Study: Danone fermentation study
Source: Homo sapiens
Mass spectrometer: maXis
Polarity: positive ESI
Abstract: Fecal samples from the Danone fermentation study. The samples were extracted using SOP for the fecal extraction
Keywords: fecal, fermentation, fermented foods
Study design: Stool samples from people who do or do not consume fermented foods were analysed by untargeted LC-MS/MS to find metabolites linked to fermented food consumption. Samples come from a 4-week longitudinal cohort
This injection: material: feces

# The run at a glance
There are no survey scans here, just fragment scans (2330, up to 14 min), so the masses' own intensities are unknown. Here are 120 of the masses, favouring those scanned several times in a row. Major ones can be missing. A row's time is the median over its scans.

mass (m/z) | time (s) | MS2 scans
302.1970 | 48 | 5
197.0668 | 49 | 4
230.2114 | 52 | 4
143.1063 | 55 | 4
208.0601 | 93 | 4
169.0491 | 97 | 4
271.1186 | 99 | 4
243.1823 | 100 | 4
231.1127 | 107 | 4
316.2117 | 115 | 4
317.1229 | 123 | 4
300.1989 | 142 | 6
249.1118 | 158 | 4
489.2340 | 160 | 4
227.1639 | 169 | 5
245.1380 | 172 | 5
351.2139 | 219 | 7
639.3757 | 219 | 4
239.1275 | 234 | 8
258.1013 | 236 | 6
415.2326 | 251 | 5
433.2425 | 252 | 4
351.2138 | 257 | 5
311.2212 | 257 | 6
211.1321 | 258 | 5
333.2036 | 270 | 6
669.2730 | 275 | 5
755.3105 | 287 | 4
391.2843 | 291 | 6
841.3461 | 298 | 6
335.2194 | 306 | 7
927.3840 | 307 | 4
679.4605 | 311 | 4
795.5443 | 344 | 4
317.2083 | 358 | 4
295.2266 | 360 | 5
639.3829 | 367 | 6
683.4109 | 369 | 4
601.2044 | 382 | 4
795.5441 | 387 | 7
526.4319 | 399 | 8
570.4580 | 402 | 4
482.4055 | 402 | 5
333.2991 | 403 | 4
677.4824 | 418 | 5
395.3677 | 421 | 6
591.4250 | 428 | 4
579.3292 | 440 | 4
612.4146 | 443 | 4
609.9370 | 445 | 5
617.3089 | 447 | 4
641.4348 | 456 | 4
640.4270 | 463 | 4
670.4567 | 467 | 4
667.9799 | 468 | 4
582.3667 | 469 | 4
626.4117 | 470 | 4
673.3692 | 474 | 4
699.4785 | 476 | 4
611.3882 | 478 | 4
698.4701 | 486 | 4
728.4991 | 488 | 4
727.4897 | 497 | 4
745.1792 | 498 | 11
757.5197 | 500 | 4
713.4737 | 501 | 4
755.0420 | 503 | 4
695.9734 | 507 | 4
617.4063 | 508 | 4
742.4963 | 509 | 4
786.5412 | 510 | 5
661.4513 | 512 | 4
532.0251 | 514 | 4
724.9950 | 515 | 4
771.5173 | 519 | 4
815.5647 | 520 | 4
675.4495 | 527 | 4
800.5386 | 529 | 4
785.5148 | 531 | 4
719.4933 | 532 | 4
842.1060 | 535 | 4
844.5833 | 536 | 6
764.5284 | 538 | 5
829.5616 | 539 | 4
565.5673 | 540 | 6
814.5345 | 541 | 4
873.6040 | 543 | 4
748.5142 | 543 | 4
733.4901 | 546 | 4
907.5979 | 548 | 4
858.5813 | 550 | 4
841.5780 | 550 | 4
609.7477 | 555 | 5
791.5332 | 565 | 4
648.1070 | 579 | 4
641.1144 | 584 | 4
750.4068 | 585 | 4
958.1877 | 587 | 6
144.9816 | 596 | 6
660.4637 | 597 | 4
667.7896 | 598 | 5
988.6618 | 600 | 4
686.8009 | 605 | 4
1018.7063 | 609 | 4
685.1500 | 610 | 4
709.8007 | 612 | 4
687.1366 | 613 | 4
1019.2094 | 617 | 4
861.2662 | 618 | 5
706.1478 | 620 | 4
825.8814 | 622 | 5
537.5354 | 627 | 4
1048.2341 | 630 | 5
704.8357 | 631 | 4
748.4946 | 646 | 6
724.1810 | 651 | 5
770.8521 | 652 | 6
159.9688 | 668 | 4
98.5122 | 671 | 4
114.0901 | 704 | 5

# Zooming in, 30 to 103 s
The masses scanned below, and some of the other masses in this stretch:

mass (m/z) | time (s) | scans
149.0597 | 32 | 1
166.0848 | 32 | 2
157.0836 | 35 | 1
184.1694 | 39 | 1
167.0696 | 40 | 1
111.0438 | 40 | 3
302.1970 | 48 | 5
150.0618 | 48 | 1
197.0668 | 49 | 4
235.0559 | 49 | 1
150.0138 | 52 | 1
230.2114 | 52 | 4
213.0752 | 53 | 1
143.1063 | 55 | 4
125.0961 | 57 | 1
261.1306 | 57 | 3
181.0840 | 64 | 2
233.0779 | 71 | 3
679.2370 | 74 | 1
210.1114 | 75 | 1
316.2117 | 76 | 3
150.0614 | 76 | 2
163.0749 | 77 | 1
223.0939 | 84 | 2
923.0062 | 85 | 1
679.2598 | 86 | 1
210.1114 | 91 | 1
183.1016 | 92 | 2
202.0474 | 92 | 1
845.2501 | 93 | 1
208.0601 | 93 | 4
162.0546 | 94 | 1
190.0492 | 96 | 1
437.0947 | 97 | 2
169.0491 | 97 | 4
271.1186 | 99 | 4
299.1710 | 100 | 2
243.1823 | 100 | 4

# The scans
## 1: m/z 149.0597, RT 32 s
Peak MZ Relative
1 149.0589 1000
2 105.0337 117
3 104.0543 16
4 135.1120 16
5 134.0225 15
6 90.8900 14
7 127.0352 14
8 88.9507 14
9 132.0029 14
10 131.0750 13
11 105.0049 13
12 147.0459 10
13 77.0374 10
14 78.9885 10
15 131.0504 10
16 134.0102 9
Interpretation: Ion C9H9O2+, likely [M+H]+ of C9H8O2; structure open.

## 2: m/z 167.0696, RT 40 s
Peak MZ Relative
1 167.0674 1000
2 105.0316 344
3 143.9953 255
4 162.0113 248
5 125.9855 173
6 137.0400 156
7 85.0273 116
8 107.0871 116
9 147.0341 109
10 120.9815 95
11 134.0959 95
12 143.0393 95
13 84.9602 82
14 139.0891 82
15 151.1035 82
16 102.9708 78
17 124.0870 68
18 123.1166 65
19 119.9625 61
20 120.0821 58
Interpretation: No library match. No confident formula.

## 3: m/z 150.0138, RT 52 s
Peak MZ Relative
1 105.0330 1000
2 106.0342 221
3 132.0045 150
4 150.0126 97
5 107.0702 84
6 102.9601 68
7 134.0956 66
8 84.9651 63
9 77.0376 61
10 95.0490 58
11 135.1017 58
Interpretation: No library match. No confident formula. Fragments with one fitting formula: 77.0376 C6H5+.

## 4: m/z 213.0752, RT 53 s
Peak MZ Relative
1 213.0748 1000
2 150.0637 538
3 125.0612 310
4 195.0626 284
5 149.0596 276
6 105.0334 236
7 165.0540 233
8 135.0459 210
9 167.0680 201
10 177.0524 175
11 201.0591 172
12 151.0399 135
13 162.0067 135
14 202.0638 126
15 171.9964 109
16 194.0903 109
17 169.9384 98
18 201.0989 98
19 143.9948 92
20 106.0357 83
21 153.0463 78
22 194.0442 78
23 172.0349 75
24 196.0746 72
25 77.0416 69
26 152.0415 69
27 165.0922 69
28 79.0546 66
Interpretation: Tentative composition C10H13O5+.

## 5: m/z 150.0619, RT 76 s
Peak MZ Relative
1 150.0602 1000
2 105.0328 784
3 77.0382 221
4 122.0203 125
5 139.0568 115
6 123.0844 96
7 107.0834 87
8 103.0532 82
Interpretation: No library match. No confident formula.

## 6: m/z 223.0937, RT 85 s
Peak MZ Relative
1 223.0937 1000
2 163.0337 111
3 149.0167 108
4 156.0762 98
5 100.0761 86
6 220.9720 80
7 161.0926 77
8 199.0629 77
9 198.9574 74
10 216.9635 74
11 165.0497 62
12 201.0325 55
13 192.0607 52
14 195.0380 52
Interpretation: Tentative composition C10H16NaO4+. This scan alone may not settle the call.

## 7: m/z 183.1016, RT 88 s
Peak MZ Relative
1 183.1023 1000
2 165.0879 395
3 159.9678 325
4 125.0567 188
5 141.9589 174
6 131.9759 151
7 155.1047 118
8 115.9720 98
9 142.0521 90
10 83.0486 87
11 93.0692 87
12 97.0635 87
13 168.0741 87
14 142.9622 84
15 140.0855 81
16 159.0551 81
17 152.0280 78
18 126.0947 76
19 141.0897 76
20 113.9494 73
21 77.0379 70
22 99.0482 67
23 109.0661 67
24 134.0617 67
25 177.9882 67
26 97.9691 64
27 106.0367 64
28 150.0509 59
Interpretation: The ion is C10H15O3+.

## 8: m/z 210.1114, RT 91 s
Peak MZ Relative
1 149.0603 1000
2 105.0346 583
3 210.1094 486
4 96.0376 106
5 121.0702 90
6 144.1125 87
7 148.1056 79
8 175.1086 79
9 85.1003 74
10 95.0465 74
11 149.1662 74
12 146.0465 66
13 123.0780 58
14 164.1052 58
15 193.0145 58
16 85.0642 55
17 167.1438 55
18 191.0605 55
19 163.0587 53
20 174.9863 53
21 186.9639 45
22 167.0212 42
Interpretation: The ion is C11H16NO3+. Likely class: Benzene and substituted derivatives. This scan alone may not settle the call.
Peak formulas, by exact mass:
  85.0642 C5H9O+
  85.1003 C6H13+
  149.0603 C9H9O2+ (C2H7NO lost)

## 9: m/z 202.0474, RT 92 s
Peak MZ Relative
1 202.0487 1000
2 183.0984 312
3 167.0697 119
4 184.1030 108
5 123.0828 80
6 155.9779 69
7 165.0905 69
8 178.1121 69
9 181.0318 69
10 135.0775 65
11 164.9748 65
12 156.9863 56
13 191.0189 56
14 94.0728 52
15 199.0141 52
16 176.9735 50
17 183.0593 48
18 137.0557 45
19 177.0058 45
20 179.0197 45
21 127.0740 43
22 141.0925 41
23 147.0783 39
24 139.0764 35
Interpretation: Tentative composition C9H9NNaO3+. This ion alone may not settle the call.

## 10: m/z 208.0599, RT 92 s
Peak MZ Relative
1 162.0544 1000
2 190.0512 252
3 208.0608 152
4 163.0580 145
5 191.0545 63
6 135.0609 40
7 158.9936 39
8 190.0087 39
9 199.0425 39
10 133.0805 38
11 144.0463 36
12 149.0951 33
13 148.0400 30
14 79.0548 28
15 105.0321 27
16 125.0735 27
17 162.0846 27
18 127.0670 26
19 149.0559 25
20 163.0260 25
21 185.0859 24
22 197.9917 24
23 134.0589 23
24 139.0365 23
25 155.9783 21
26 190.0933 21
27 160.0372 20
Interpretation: Ion C10H10NO4+, likely [M+H]+ of C10H9NO4; structure open. This scan alone may not settle the call.
Peak formulas, by exact mass:
  162.0544 C9H8NO2+ (CH2O2 lost)
  208.0608 C10H10NO4+ (precursor)
Ranked candidates for C10H9NO4 [M+H]+:
  2-(6-hydroxy-2-oxo-1,3-dihydroindol-3-yl)acetic acid, O=C(O)CC1C(=O)Nc2cc(O)ccc21 (0.10)
  2-(5-hydroxy-2-oxo-1,3-dihydroindol-3-yl)acetic acid, O=C(O)CC1C(=O)Nc2ccc(O)cc21 (in silico) (0.04)
  2-(7-hydroxy-2-oxo-1,3-dihydroindol-3-yl)acetic acid, O=C(O)CC1C(=O)Nc2c(O)cccc21 (0.03)
  something else (0.83)

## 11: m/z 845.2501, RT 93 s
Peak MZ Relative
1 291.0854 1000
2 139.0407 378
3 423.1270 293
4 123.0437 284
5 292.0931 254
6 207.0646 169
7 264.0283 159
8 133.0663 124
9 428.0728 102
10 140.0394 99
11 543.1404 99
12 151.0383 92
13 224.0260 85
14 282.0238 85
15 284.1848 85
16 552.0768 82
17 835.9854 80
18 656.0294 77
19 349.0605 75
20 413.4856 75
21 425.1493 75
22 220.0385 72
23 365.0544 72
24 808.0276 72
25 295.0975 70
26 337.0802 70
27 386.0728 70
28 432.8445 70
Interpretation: Tentative composition C40H45O20+.
Peak formulas, by exact mass:
  123.0437 C7H7O2+
  151.0383 C8H7O3+
  207.0646 C11H11O4+
  291.0854 C15H15O6+
  292.0931 C15H16O6+•
  295.0975 C18H15O4+
  349.0605 C9H17O14+
  365.0544 C9H17O15+
  423.1270 C20H23O10+
  425.1493 C13H29O15+
  428.0728 C21H16O10+•
  543.1404 C16H31O20+

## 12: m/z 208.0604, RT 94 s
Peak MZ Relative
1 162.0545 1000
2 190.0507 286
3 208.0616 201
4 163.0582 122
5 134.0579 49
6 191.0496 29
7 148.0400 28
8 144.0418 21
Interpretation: Ion C10H10NO4+, likely [M+H]+ of C10H9NO4; structure open.
Peak formulas, by exact mass:
  162.0545 C9H8NO2+ (CH2O2 lost)
  190.0507 C10H8NO3+ (H2O lost)
  208.0616 C10H10NO4+ (precursor)
Ranked candidates for C10H9NO4 [M+H]+:
  2-(6-hydroxy-2-oxo-1,3-dihydroindol-3-yl)acetic acid, O=C(O)CC1C(=O)Nc2cc(O)ccc21 (0.08)
  2-(7-hydroxy-2-oxo-1,3-dihydroindol-3-yl)acetic acid, O=C(O)CC1C(=O)Nc2c(O)cccc21 (0.07)
  2-(5-hydroxy-2-oxo-1,3-dihydroindol-3-yl)acetic acid, O=C(O)CC1C(=O)Nc2ccc(O)cc21 (in silico) (0.05)
  something else (0.80)

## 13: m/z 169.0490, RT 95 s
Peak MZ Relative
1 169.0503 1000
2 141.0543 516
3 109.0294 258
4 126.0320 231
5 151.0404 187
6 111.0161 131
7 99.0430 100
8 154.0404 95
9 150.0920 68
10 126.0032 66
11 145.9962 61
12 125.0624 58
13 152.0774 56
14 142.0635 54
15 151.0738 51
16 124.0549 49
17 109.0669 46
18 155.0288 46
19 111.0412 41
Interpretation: Tentatively 2,6-Dimethoxyquinone, COC1=CC(=O)C=C(OC)C1=O or a related isomer (C8H8O4, [M+H]+).

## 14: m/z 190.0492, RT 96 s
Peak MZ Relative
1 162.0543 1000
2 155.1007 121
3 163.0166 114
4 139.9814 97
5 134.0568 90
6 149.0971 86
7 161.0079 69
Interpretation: Appears at about the same time as scan 10, and the two masses fit one molecule, C10H9NO4, as [M+H]+ there and [M+H-H2O]+ here. Going by this scan only: [M+H]+ of C10H7NO3; best candidate, uncertain: Kynurenic acid, O=C(O)c1cc(=O)c2ccccc2[nH]1.
Peak formulas, by exact mass:
  162.0543 C9H8NO2+ (CO lost)
Ranked candidates for C10H7NO3 [M+H]+:
  Kynurenic acid, O=C(O)c1cc(=O)c2ccccc2[nH]1 (0.52)
  something else (0.48)

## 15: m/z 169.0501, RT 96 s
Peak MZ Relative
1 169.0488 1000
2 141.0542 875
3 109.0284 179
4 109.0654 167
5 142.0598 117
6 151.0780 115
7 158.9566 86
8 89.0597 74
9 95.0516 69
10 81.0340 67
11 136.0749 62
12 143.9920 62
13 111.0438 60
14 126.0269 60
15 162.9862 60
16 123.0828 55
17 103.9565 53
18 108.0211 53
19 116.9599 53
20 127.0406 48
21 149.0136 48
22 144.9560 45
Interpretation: Ion C8H9O4+, likely [M+H]+ of C8H8O4; structure open.
Peak formulas, by exact mass:
  81.0340 C5H5O+ (C3H4O3 lost)
  109.0284 C6H5O2+ (C2H4O2 lost)
  111.0438 C6H7O2+ (C2H2O2 lost)
  141.0542 C7H9O3+ (CO lost)
  169.0488 C8H9O4+ (precursor)

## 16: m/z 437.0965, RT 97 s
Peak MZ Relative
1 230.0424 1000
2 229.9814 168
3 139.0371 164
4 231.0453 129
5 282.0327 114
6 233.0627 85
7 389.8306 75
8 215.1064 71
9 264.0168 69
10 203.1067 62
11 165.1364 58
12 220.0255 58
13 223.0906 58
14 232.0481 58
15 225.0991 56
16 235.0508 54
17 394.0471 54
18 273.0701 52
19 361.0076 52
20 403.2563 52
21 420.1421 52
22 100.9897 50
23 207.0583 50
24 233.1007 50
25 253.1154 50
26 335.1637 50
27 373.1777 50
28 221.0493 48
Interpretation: Comes out with scan 10, and the two masses fit one molecule, C10H9NO4, as [M+H]+ there and [2M+Na]+ here. The ion is then C20H18N2NaO8+.
Peak formulas, by exact mass:
  139.0371 C5H8NaO3+
  203.1067 C13H15O2+
  215.1064 C14H15O2+
  225.0991 C12H14N2NaO+
  230.0424 C10H9NNaO4+
  282.0327 C10H11NaO8+•

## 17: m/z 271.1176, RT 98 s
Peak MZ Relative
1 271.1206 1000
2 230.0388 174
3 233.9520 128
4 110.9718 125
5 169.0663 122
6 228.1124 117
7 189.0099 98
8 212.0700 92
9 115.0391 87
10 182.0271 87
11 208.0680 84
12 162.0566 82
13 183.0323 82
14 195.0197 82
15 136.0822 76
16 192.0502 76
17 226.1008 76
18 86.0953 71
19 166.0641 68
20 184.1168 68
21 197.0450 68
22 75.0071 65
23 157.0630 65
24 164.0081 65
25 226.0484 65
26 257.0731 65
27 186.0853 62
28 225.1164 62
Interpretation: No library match. No confident formula. Neutral losses: HNCO to 228.1124. Fragments with one fitting formula: 115.0391 C5H7O3+, 75.0071 C2H3O3+.

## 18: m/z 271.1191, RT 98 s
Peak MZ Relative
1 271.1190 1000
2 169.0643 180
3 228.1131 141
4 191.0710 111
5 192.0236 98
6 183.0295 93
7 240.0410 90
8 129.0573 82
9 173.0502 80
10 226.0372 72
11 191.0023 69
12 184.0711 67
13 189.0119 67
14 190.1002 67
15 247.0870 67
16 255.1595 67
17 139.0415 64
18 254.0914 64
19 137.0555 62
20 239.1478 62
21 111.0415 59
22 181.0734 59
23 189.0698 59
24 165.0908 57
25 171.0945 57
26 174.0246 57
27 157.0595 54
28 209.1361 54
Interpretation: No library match. No confident formula. Neutral losses: NH3 to 254.0914, HNCO to 228.1131.

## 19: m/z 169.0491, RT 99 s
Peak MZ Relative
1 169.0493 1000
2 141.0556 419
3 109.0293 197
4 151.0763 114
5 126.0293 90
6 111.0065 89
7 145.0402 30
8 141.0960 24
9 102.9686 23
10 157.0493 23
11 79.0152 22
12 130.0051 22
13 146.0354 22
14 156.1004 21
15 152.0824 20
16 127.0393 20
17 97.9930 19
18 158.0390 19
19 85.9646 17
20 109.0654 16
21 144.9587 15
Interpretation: The ion is C8H9O4+. This scan alone may not settle the call.

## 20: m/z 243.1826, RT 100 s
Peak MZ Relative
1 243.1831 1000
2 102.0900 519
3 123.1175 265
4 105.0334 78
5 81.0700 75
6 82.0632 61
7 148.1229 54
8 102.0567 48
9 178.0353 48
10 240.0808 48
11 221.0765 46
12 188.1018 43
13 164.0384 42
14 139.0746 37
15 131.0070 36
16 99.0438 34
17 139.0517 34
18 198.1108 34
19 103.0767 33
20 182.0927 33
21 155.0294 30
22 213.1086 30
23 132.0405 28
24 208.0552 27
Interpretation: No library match. No confident formula. Fragments with one fitting formula: 123.1175 C9H15+, 81.0700 C6H9+.

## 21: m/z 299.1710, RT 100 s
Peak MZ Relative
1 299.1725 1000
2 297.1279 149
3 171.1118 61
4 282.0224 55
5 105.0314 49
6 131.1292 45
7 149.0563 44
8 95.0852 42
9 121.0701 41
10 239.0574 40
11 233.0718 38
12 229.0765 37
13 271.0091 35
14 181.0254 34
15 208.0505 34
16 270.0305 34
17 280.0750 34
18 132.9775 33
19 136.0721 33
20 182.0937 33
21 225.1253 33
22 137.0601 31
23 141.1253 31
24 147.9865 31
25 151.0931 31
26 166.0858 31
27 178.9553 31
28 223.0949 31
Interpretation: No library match. No confident formula. Fragments with one fitting formula: 131.1292 C5H15N4+, 95.0852 C7H11+.

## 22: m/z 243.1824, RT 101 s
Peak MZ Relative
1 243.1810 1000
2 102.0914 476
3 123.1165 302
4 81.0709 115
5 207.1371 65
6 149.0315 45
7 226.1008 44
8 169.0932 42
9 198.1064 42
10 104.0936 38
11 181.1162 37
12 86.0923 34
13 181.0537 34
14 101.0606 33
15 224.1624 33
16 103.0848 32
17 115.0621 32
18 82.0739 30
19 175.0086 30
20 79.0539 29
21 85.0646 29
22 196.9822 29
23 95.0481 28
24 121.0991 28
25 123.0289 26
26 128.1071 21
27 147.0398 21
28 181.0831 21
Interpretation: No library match. No confident formula. Fragments with one fitting formula: 123.1165 C9H15+, 102.0914 C5H12NO+, 79.0539 C6H7+.

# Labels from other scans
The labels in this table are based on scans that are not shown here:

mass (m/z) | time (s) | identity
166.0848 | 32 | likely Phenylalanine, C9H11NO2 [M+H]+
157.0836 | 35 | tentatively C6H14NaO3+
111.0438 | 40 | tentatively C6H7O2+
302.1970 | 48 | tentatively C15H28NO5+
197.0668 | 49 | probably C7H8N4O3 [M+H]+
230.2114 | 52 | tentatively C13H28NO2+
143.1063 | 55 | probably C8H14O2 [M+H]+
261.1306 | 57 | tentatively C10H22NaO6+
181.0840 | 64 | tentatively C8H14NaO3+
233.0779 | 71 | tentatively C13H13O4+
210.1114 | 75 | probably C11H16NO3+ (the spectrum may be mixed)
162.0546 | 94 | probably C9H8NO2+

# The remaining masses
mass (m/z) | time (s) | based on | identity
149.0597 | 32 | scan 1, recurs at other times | probably C9H8O2 [M+H]+ (perhaps background, or a peak's tail)
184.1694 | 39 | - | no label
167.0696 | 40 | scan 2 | no label
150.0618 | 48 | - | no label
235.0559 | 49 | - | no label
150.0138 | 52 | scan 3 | no label
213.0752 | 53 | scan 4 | tentatively C10H13O5+
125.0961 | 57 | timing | probably [M+H-H2O]+ of the molecule that gives 143.1063 (C8H14O2)
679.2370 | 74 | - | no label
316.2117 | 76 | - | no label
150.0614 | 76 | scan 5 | no label
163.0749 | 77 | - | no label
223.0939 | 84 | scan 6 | tentatively C10H16NaO4+
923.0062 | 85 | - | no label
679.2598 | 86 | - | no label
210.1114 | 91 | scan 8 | probably C11H16NO3+
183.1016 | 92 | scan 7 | probably C10H15O3+
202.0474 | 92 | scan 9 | tentatively C9H9NNaO3+
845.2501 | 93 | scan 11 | tentatively C40H45O20+
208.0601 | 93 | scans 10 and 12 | probably C10H9NO4 [M+H]+
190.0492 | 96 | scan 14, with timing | tentatively Kynurenic acid, C10H7NO3 [M+H]+, though it may just be [M+H-H2O]+ of the molecule that gives 208.0601 (C10H9NO4)
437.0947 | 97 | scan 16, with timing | probably [2M+Na]+ of the molecule that gives 208.0601 (C10H9NO4)
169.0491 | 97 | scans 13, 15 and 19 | tentatively 2,6-Dimethoxyquinone or an isomer, C8H8O4 [M+H]+
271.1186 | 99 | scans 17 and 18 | no label
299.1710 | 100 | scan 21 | no label
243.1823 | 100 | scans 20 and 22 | no label

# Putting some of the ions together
- At 55 s, 2 masses probably come from one molecule, C8H14O2: 143.1063 [M+H]+ and 125.0961 [M+H-H2O]+.
- At 93 s, 2 masses probably come from one molecule, C10H9NO4: 208.0601 [M+H]+ and 437.0947 [2M+Na]+.